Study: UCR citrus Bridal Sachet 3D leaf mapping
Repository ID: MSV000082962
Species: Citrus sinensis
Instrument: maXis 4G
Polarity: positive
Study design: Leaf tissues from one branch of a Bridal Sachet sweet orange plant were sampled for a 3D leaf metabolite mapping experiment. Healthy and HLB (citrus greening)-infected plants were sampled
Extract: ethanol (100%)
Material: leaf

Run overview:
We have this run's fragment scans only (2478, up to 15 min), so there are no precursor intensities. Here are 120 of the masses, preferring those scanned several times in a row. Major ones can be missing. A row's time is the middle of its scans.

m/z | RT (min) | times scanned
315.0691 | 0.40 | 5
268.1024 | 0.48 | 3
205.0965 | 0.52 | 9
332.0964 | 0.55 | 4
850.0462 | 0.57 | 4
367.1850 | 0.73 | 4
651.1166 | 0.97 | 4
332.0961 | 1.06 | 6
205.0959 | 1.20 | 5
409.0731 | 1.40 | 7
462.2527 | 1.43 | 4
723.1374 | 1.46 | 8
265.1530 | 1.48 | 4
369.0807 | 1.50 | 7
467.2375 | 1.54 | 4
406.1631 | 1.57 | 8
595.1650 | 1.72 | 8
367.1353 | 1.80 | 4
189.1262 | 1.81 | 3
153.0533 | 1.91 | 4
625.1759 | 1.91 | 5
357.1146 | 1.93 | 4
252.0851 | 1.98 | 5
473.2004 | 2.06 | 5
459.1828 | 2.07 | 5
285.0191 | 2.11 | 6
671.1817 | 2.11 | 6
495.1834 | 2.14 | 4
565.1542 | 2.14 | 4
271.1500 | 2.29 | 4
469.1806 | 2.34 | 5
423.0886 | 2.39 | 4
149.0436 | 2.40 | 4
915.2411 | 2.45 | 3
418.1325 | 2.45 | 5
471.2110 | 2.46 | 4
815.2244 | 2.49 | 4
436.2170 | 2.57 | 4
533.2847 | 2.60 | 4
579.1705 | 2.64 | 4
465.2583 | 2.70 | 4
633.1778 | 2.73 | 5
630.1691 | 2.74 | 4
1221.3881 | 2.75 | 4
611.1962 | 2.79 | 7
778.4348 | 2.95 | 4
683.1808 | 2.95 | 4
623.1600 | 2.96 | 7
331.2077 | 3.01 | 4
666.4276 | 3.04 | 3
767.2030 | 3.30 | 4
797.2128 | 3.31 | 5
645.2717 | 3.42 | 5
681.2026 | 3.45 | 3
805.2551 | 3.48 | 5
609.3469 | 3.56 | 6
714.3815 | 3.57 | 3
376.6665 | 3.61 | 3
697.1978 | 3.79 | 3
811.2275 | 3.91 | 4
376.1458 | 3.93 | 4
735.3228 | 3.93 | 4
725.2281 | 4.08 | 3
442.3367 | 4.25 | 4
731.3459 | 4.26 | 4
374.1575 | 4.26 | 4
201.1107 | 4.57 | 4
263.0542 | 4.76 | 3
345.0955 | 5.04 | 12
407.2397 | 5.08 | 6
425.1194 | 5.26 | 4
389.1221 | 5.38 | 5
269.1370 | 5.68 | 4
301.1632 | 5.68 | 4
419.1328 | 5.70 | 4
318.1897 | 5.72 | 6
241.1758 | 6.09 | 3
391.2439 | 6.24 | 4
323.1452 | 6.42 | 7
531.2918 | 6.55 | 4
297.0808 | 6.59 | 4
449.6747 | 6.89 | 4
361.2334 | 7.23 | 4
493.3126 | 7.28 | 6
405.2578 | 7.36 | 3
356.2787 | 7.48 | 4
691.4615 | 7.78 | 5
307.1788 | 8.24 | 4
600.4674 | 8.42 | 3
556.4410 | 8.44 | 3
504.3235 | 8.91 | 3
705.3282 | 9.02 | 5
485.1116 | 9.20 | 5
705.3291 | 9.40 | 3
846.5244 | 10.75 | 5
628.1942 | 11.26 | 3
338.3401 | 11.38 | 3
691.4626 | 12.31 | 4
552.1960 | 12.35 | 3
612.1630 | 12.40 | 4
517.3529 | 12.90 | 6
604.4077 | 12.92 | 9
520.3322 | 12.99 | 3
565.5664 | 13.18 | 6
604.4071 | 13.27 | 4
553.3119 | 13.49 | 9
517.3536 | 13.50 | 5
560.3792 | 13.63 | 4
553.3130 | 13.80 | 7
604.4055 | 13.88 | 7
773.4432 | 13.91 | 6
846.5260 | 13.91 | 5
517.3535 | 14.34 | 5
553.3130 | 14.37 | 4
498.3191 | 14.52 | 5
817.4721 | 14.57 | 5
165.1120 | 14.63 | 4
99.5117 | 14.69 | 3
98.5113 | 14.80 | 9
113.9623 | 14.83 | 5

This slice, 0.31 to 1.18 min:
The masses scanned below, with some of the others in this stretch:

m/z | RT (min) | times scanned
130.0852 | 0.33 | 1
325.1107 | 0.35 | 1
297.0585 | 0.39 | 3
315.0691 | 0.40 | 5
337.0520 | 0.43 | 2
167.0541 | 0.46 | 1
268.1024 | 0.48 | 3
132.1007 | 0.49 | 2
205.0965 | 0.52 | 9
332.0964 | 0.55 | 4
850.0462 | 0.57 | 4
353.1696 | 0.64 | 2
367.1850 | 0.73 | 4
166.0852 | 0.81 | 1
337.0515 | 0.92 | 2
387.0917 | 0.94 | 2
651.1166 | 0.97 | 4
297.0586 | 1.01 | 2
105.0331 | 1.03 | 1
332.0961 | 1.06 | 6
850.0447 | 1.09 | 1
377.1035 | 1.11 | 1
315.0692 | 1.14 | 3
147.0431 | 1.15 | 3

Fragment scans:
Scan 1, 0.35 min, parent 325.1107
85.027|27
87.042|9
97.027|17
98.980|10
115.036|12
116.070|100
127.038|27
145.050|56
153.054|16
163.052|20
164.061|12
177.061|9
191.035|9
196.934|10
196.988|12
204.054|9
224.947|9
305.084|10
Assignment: Composition C12H21O10+; not identified further. A better scan would help confirm this. Some main peaks are unassigned, so the spectrum may be mixed.

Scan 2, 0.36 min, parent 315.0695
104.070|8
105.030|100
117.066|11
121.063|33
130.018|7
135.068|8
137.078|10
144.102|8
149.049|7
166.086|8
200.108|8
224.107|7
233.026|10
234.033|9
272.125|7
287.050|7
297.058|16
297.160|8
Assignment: Tentative composition C14H11N4O5+. A better scan would help confirm this. Estimated probability 0.60.
Peaks: 105.030 C2H5N2O3+; 297.058 C14H9N4O4+ (loss of H2O)

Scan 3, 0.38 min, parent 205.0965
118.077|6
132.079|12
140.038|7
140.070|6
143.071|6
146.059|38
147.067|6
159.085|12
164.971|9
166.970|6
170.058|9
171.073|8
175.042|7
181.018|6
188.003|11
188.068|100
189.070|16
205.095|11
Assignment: C11H13N2O2+; most likely C11H12N2O2 as [M+H]+. No structure assigned. Estimated probability 0.90.
Peaks: 140.070 C7H10NO2+ (loss of C4H3N); 146.059 C9H8NO+ (loss of C2H5NO); 170.058 C11H8NO+ (loss of H2O + NH3); 188.068 C11H10NO2+ (loss of NH3); 205.095 C11H13N2O2+ precursor
Candidates for C11H12N2O2 [M+H]+, with the chance of each: 0.26 Tryptophan, NC(Cc1c[nH]c2ccccc12)C(=O)O; 0.04 2-(1H-indol-3-ylmethylamino)acetic acid, O=C(O)CNCc1c[nH]c2ccccc12; 0.70 other

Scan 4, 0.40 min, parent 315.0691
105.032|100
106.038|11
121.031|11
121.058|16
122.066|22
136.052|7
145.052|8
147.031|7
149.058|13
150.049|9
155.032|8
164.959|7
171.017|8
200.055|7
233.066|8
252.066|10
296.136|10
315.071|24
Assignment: Tentative composition C13H15O9+. This ion alone may not settle the call. Estimated probability 0.63.
Peaks: 105.032 C7H5O+; 149.058 C9H9O2+ (loss of C4H6O7); 155.032 C7H7O4+ (loss of C6H8O5); 233.066 C9H13O7+ (loss of C4H2O2); 315.071 C13H15O9+ precursor

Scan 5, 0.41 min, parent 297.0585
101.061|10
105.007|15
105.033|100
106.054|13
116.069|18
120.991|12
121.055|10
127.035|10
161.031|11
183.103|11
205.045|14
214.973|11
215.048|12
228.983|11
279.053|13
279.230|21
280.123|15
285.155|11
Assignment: Low-mass fragments fit 116.069 C5H10NO2+, 101.061 C5H9O2+.

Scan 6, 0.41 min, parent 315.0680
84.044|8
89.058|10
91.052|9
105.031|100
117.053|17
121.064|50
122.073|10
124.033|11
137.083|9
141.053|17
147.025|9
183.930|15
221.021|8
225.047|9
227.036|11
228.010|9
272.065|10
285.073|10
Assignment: Low-mass fragments fit 117.053 C5H9O3+, 84.044 C4H6NO+.

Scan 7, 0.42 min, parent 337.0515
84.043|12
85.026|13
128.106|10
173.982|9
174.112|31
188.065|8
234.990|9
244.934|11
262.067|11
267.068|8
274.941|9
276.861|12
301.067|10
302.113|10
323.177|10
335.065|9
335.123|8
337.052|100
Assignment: Composition C13H14NaO9+; not identified further. This ion alone may not settle the call.

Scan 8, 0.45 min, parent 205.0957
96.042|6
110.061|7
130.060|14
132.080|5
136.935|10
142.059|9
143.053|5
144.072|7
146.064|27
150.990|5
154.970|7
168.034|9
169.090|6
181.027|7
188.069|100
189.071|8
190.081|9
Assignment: Tentatively Tryptophan, NC(Cc1c[nH]c2ccccc12)C(=O)O or a related isomer (C11H12N2O2, [M+H]+). Estimated probability 0.65.
Peaks: 110.061 C6H8NO+ (loss of C5H5NO); 132.080 C9H10N+ (loss of C2H3NO2); 188.069 C11H10NO2+ (loss of NH3)
Candidates for C11H12N2O2 [M+H]+, with the chance of each: 0.34 Tryptophan, NC(Cc1c[nH]c2ccccc12)C(=O)O; 0.66 other

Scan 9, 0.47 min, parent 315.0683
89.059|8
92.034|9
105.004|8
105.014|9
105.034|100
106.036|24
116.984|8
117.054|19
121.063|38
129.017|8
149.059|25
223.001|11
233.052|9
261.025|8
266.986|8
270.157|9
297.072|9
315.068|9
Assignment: Tentative composition C17H15O4S+. Estimated probability 0.59.
Peaks: 105.034 C7H5O+; 117.054 C5H9O3+ (loss of C12H6OS); 121.063 C8H9O+ (loss of C9H6O3S); 129.017 C5H5O4+ (loss of C12H10S); 149.059 C9H9O2+ (loss of C8H6O2S); 315.068 C17H15O4S+ precursor
Candidates for C17H14O4S [M+H]+, with the chance of each: 0.15 methyl 4-[(2-oxo-2-phenylacetyl)sulfanylmethyl]benzoate, COC(=O)c1ccc(CSC(=O)C(=O)c2ccccc2)cc1; 0.85 other

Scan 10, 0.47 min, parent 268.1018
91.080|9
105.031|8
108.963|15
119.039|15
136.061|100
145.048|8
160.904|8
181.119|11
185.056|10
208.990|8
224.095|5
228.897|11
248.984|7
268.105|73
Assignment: C10H14N5O4+; most likely C10H13N5O4 as [M+H]+. No structure assigned. Estimated probability 0.82. Class: Purine nucleosides. A better scan would help confirm this.
Peaks: 136.061 C5H6N5+ (loss of C5H8O4); 145.048 C6H9O4+ (loss of C4H5N5); 185.056 C7H9N2O4+ (loss of C3H5N3); 268.105 C10H14N5O4+ precursor
Candidates for C10H13N5O4 [M+H]+, with the chance of each: 0.17 Adenosine, Nc1ncnc2c1ncn2C1OC(CO)C(O)C1O; 0.08 2-(6-aminopurin-9-yl)-5-methoxyoxolane-3,4-diol, COC1OC(n2cnc3c(N)ncnc32)C(O)C1O; 0.75 other

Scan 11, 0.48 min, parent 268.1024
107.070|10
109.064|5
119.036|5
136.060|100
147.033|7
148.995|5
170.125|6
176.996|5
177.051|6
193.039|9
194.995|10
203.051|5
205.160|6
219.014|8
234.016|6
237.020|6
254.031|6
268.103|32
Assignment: C10H14N5O4+; most likely C10H13N5O4 as [M+H]+. No structure assigned. Estimated probability 0.85. Class: Purine nucleosides. A better scan would help confirm this.
Peaks: 107.070 C4H11O3+ (loss of C6H3N5O); 109.064 C7H9O+ (loss of C3H5N5O3); 268.103 C10H14N5O4+ precursor
Candidates for C10H13N5O4 [M+H]+, with the chance of each: 0.17 Adenosine, Nc1ncnc2c1ncn2C1OC(CO)C(O)C1O; 0.83 other

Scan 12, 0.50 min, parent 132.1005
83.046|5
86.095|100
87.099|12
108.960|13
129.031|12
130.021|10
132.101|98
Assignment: C6H14NO2+; most likely C6H13NO2 as [M+H]+. No structure assigned. Estimated probability 0.84. Class: Carboxylic acids and derivatives. A better scan would help confirm this.
Peaks: 86.095 C5H12N+ (loss of CH2O2); 132.101 C6H14NO2+ precursor
Candidates for C6H13NO2 [M+H]+, with the chance of each: 0.28 Leucine, CC(C)CC(N)C(=O)O; 0.72 other

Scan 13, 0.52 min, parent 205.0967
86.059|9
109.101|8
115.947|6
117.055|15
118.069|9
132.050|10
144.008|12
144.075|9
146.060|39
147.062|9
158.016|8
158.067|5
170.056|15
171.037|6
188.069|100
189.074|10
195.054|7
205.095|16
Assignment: [M+H]+ of C11H12N2O2, probably Tryptophan, NC(Cc1c[nH]c2ccccc12)C(=O)O. Estimated probability 0.87. Class: Indoles and derivatives. A better scan would help confirm this.
Peaks: 86.059 C4H8NO+ (loss of C7H5NO); 109.101 C8H13+ (loss of C3N2O2); 146.060 C9H8NO+ (loss of C2H5NO); 188.069 C11H10NO2+ (loss of NH3); 205.095 C11H13N2O2+ precursor
Candidates for C11H12N2O2 [M+H]+, with the chance of each: 0.87 Tryptophan, NC(Cc1c[nH]c2ccccc12)C(=O)O; 0.13 other

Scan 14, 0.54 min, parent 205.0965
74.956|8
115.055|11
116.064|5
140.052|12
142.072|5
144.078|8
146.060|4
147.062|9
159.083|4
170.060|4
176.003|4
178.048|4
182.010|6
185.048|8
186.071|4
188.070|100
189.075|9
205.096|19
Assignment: C11H13N2O2+; most likely C11H12N2O2 as [M+H]+. No structure assigned. Estimated probability 0.82.
Peaks: 115.055 C9H7+ (loss of C2H6N2O2); 146.060 C9H8NO+ (loss of C2H5NO); 188.070 C11H10NO2+ (loss of NH3); 205.096 C11H13N2O2+ precursor

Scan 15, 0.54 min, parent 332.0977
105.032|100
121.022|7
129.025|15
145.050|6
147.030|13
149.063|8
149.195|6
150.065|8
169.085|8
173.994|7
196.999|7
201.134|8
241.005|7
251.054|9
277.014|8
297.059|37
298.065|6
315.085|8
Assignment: C13H18NO9+; most likely C13H14O9 as [M+NH4]+. No structure assigned. A better scan would help confirm this. Estimated probability 0.93.
Peaks: 105.032 C7H5O+; 145.050 C6H9O4+ (loss of C7H9NO5); 169.085 C9H13O3+ (loss of C4H5NO6); 251.054 C12H11O6+; 297.059 C13H13O8+ (loss of H2O + NH3)
Candidates for C13H14O9 [M+NH4]+, with the chance of each: 0.45 2-benzoyloxy-3,4,5-trihydroxyhexanedioic acid, O=C(OC(C(=O)O)C(O)C(O)C(O)C(=O)O)c1ccccc1; 0.04 O=C(OC(C(O)C(=O)O)C(O)C(O)C(=O)O)c1ccccc1 (in silico); 0.51 other

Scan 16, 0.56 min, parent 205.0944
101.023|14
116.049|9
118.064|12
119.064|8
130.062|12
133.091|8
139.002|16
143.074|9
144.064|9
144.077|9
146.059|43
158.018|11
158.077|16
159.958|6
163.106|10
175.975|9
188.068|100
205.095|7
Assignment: Precursor loses NH3 to 188.068, C2H5NO2 to 130.062.

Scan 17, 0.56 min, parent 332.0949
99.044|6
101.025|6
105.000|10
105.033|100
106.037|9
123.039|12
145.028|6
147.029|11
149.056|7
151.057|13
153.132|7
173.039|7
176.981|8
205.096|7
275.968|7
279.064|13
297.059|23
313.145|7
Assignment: C13H18NO9+; most likely C13H14O9 as [M+NH4]+. No structure assigned. A better scan would help confirm this. Estimated probability 0.90.
Peaks: 99.044 C5H7O2+; 105.033 C7H5O+; 145.028 C9H5O2+; 147.029 C5H7O5+ (loss of C8H11NO4); 297.059 C13H13O8+ (loss of H2O + NH3)
Candidates for C13H14O9 [M+NH4]+, with the chance of each: 0.45 2-benzoyloxy-3,4,5-trihydroxyhexanedioic acid, O=C(OC(C(=O)O)C(O)C(O)C(O)C(=O)O)c1ccccc1; 0.04 O=C(OC(C(O)C(=O)O)C(O)C(O)C(=O)O)c1ccccc1 (in silico); 0.51 other

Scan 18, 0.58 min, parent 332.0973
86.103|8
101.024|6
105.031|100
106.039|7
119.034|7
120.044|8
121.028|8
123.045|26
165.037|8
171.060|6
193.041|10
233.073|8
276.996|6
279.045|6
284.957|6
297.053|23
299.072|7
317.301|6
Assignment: Composition C13H18NO9+; not identified further. A better scan would help confirm this. Some main peaks are unassigned, so the spectrum may be mixed.

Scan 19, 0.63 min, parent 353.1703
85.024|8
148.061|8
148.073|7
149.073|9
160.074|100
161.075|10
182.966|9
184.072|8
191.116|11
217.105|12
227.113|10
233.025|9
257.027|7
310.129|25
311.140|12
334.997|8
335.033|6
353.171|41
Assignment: Tentative composition C17H25N2O6+. A better scan would help confirm this. Estimated probability 0.78.
Peaks: 148.061 C5H10NO4+; 160.074 C10H10NO+ (loss of C7H15NO5); 191.116 C11H15N2O+ (loss of C6H10O5); 217.105 C10H17O5+ (loss of C7H8N2O); 310.129 C15H20NO6+ (loss of C2H5N); 353.171 C17H25N2O6+ precursor
Candidates for C17H24N2O6 [M+H]+, with the chance of each: 0.12 CNCCc1c[nH]c2ccc(OC3OC(CO)C(O)C(O)C3O)cc12; 0.88 other

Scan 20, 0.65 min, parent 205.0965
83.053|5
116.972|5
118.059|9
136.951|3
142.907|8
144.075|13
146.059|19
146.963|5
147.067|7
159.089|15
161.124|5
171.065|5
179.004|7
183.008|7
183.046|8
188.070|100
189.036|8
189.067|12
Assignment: [M+H]+ of C11H12N2O2, probably Tryptophan, NC(Cc1c[nH]c2ccccc12)C(=O)O. Estimated probability 0.89. Class: Indoles and derivatives.
Peaks: 146.059 C9H8NO+ (loss of C2H5NO); 188.070 C11H10NO2+ (loss of NH3); 189.067 C10H9N2O2+ (loss of CH4)
Candidates for C11H12N2O2 [M+H]+, with the chance of each: 0.89 Tryptophan, NC(Cc1c[nH]c2ccccc12)C(=O)O; 0.11 other

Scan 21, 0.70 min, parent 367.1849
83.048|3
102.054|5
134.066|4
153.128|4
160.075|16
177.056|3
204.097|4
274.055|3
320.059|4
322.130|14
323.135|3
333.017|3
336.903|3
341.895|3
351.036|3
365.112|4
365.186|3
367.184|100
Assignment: Composition C18H27N2O6+; not identified further. A better scan would help confirm this.

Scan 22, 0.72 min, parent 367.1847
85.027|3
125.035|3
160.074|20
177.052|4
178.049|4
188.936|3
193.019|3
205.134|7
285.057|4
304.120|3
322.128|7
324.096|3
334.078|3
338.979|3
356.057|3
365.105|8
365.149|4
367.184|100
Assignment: Composition C18H27N2O6+; not identified further. A better scan would help confirm this.

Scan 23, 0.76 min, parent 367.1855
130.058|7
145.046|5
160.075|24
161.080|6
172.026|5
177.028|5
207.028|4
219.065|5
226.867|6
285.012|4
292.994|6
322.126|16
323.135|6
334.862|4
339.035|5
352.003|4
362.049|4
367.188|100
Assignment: C18H27N2O6+; most likely C18H26N2O6 as [M+H]+. No structure assigned. A better scan would help confirm this. Estimated probability 0.93.
Peaks: 160.075 C10H10NO+; 177.028 C8H5N2O3+ (loss of C10H22O3); 207.028 C10H7O5+ (loss of C8H20N2O); 219.065 C12H11O4+ (loss of C6H16N2O2); 322.126 C16H20NO6+ (loss of C2H7N); 367.188 C18H27N2O6+ precursor
Candidates for C18H26N2O6 [M+H]+, with the chance of each: 0.48 CN(C)CCc1c[nH]c2ccc(OC3OC(CO)C(O)C(O)C3O)cc12; 0.17 CN(C)CCc1c[nH]c2cc(OC3OC(CO)C(O)C(O)C3O)ccc12; 0.35 other

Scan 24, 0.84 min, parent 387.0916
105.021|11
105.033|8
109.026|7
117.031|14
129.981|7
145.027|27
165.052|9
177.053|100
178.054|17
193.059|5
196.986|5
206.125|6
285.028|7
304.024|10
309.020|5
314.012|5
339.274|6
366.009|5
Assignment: C16H19O11+; most likely C16H18O11 as [M+H]+. No structure assigned. A better scan would help confirm this. Estimated probability 0.72.
Peaks: 105.033 C7H5O+; 145.027 C9H5O2+; 177.053 C10H9O3+

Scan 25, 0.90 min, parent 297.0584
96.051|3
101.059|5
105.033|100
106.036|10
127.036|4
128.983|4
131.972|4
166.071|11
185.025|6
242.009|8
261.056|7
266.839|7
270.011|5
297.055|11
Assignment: C13H13O8+; most likely C13H12O8 as [M+H]+. No structure assigned. A better scan would help confirm this. Estimated probability 0.72.
Peaks: 101.059 C5H9O2+ (loss of C8H4O6); 105.033 C7H5O+ (loss of C6H8O7)
Candidates for C13H12O8 [M+H]+, with the chance of each: 0.08 2-(2-benzoyloxy-2-oxoethyl)-2-hydroxybutanedioic acid, O=C(O)CC(O)(CC(=O)OC(=O)c1ccccc1)C(=O)O; 0.05 2-benzoyloxypropane-1,2,3-tricarboxylic acid, O=C(O)CC(CC(=O)O)(OC(=O)c1ccccc1)C(=O)O; 0.87 other

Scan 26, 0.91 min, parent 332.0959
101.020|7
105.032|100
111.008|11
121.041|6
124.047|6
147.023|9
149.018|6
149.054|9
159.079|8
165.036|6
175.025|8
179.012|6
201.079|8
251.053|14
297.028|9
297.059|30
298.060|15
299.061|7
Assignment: C13H18NO9+; most likely C13H14O9 as [M+NH4]+. No structure assigned. A better scan would help confirm this. Estimated probability 0.93.
Peaks: 105.032 C7H5O+; 111.008 C5H3O3+; 159.079 C11H11O+ (loss of C2H7NO8); 251.053 C12H11O6+; 297.059 C13H13O8+ (loss of H2O + NH3)
Candidates for C13H14O9 [M+NH4]+, with the chance of each: 0.45 2-benzoyloxy-3,4,5-trihydroxyhexanedioic acid, O=C(OC(C(=O)O)C(O)C(O)C(O)C(=O)O)c1ccccc1; 0.04 O=C(OC(C(O)C(=O)O)C(O)C(O)C(=O)O)c1ccccc1 (in silico); 0.51 other

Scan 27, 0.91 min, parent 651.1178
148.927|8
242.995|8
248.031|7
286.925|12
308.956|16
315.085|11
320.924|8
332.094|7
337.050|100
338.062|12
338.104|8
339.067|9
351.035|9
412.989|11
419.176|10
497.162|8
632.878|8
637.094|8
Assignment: Tentative composition C26H28NaO18+. A better scan would help confirm this. Estimated probability 0.82.
Peaks: 351.035 C15H11O10+; 637.094 C25H26NaO18+ (loss of CH2)

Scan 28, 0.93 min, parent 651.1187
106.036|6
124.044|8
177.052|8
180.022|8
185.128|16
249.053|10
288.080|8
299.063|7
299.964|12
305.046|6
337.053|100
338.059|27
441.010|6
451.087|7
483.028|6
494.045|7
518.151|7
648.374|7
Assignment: Tentative composition C26H28NaO18+. A better scan would help confirm this. Estimated probability 0.81.
Peaks: 177.052 C8H10NaO3+; 483.028 C15H15O18+ (loss of C11H13Na)

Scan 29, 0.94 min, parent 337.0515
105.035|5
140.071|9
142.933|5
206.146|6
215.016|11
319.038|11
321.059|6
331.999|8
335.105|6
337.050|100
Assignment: Composition C13H14NaO9+; not identified further. This ion alone may not settle the call.

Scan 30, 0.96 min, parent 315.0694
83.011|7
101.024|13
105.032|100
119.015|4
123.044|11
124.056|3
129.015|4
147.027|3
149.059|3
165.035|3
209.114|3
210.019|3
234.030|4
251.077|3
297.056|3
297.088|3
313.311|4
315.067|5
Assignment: Elutes with scan 26, and together they fit one molecule, C13H14O9, as [M+NH4]+ there and [M+H]+ here. Tentatively 2-benzoyloxy-3,4,5-trihydroxyhexanedioic acid, O=C(OC(C(=O)O)C(O)C(O)C(O)C(=O)O)c1ccccc1 (C13H14O9, [M+H]+). Estimated probability 0.62.
Peaks: 83.011 C4H3O2+; 101.024 C4H5O3+; 105.032 C7H5O+; 123.044 C7H7O2+ (loss of C6H8O7); 315.067 C13H15O9+ precursor
Candidates for C13H14O9 [M+H]+, with the chance of each: 0.62 2-benzoyloxy-3,4,5-trihydroxyhexanedioic acid, O=C(OC(C(=O)O)C(O)C(O)C(O)C(=O)O)c1ccccc1; 0.38 other

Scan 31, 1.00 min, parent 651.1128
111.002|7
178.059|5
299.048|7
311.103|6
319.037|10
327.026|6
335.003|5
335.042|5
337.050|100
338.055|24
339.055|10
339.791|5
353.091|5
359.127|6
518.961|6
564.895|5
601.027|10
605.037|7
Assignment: Tentative composition C26H28NaO18+. A better scan would help confirm this. Estimated probability 0.71.

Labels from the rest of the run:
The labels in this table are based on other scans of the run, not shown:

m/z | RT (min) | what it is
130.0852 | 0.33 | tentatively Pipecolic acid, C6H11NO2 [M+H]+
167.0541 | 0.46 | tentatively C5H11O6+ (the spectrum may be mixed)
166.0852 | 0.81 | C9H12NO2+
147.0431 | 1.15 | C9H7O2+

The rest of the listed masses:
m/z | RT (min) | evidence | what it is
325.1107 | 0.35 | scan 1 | probably C12H21O10+ (the spectrum may be mixed)
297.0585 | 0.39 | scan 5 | unknown
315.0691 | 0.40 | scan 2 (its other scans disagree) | tentatively C14H11N4O5+
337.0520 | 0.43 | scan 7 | probably C13H14NaO9+
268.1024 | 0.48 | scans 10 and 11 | probably C10H13N5O4 [M+H]+
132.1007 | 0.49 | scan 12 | probably C6H13NO2 [M+H]+
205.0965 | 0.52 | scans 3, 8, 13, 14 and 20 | likely Tryptophan, C11H12N2O2 [M+H]+
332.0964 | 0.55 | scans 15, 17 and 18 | probably C13H14O9 [M+NH4]+
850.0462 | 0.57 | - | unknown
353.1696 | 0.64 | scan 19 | tentatively C17H25N2O6+
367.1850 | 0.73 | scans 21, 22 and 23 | probably C18H26N2O6 [M+H]+
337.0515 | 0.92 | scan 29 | probably C13H14NaO9+
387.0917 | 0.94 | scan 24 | probably C16H18O11 [M+H]+
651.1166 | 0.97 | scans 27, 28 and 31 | tentatively C26H28NaO18+
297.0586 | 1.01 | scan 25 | probably C13H12O8 [M+H]+
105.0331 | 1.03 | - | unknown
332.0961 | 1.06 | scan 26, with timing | probably [M+NH4]+ of the molecule that gives 315.0692 (C13H14O9)
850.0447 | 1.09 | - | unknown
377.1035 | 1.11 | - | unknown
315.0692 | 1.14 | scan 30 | tentatively 2-benzoyloxy-3,4,5-trihydroxyhexanedioic acid, C13H14O9 [M+H]+

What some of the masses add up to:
- At 1.14 min, 2 masses probably come from one molecule, tentatively 2-benzoyloxy-3,4,5-trihydroxyhexanedioic acid (C13H14O9): 315.0692 [M+H]+ and 332.0961 [M+NH4]+.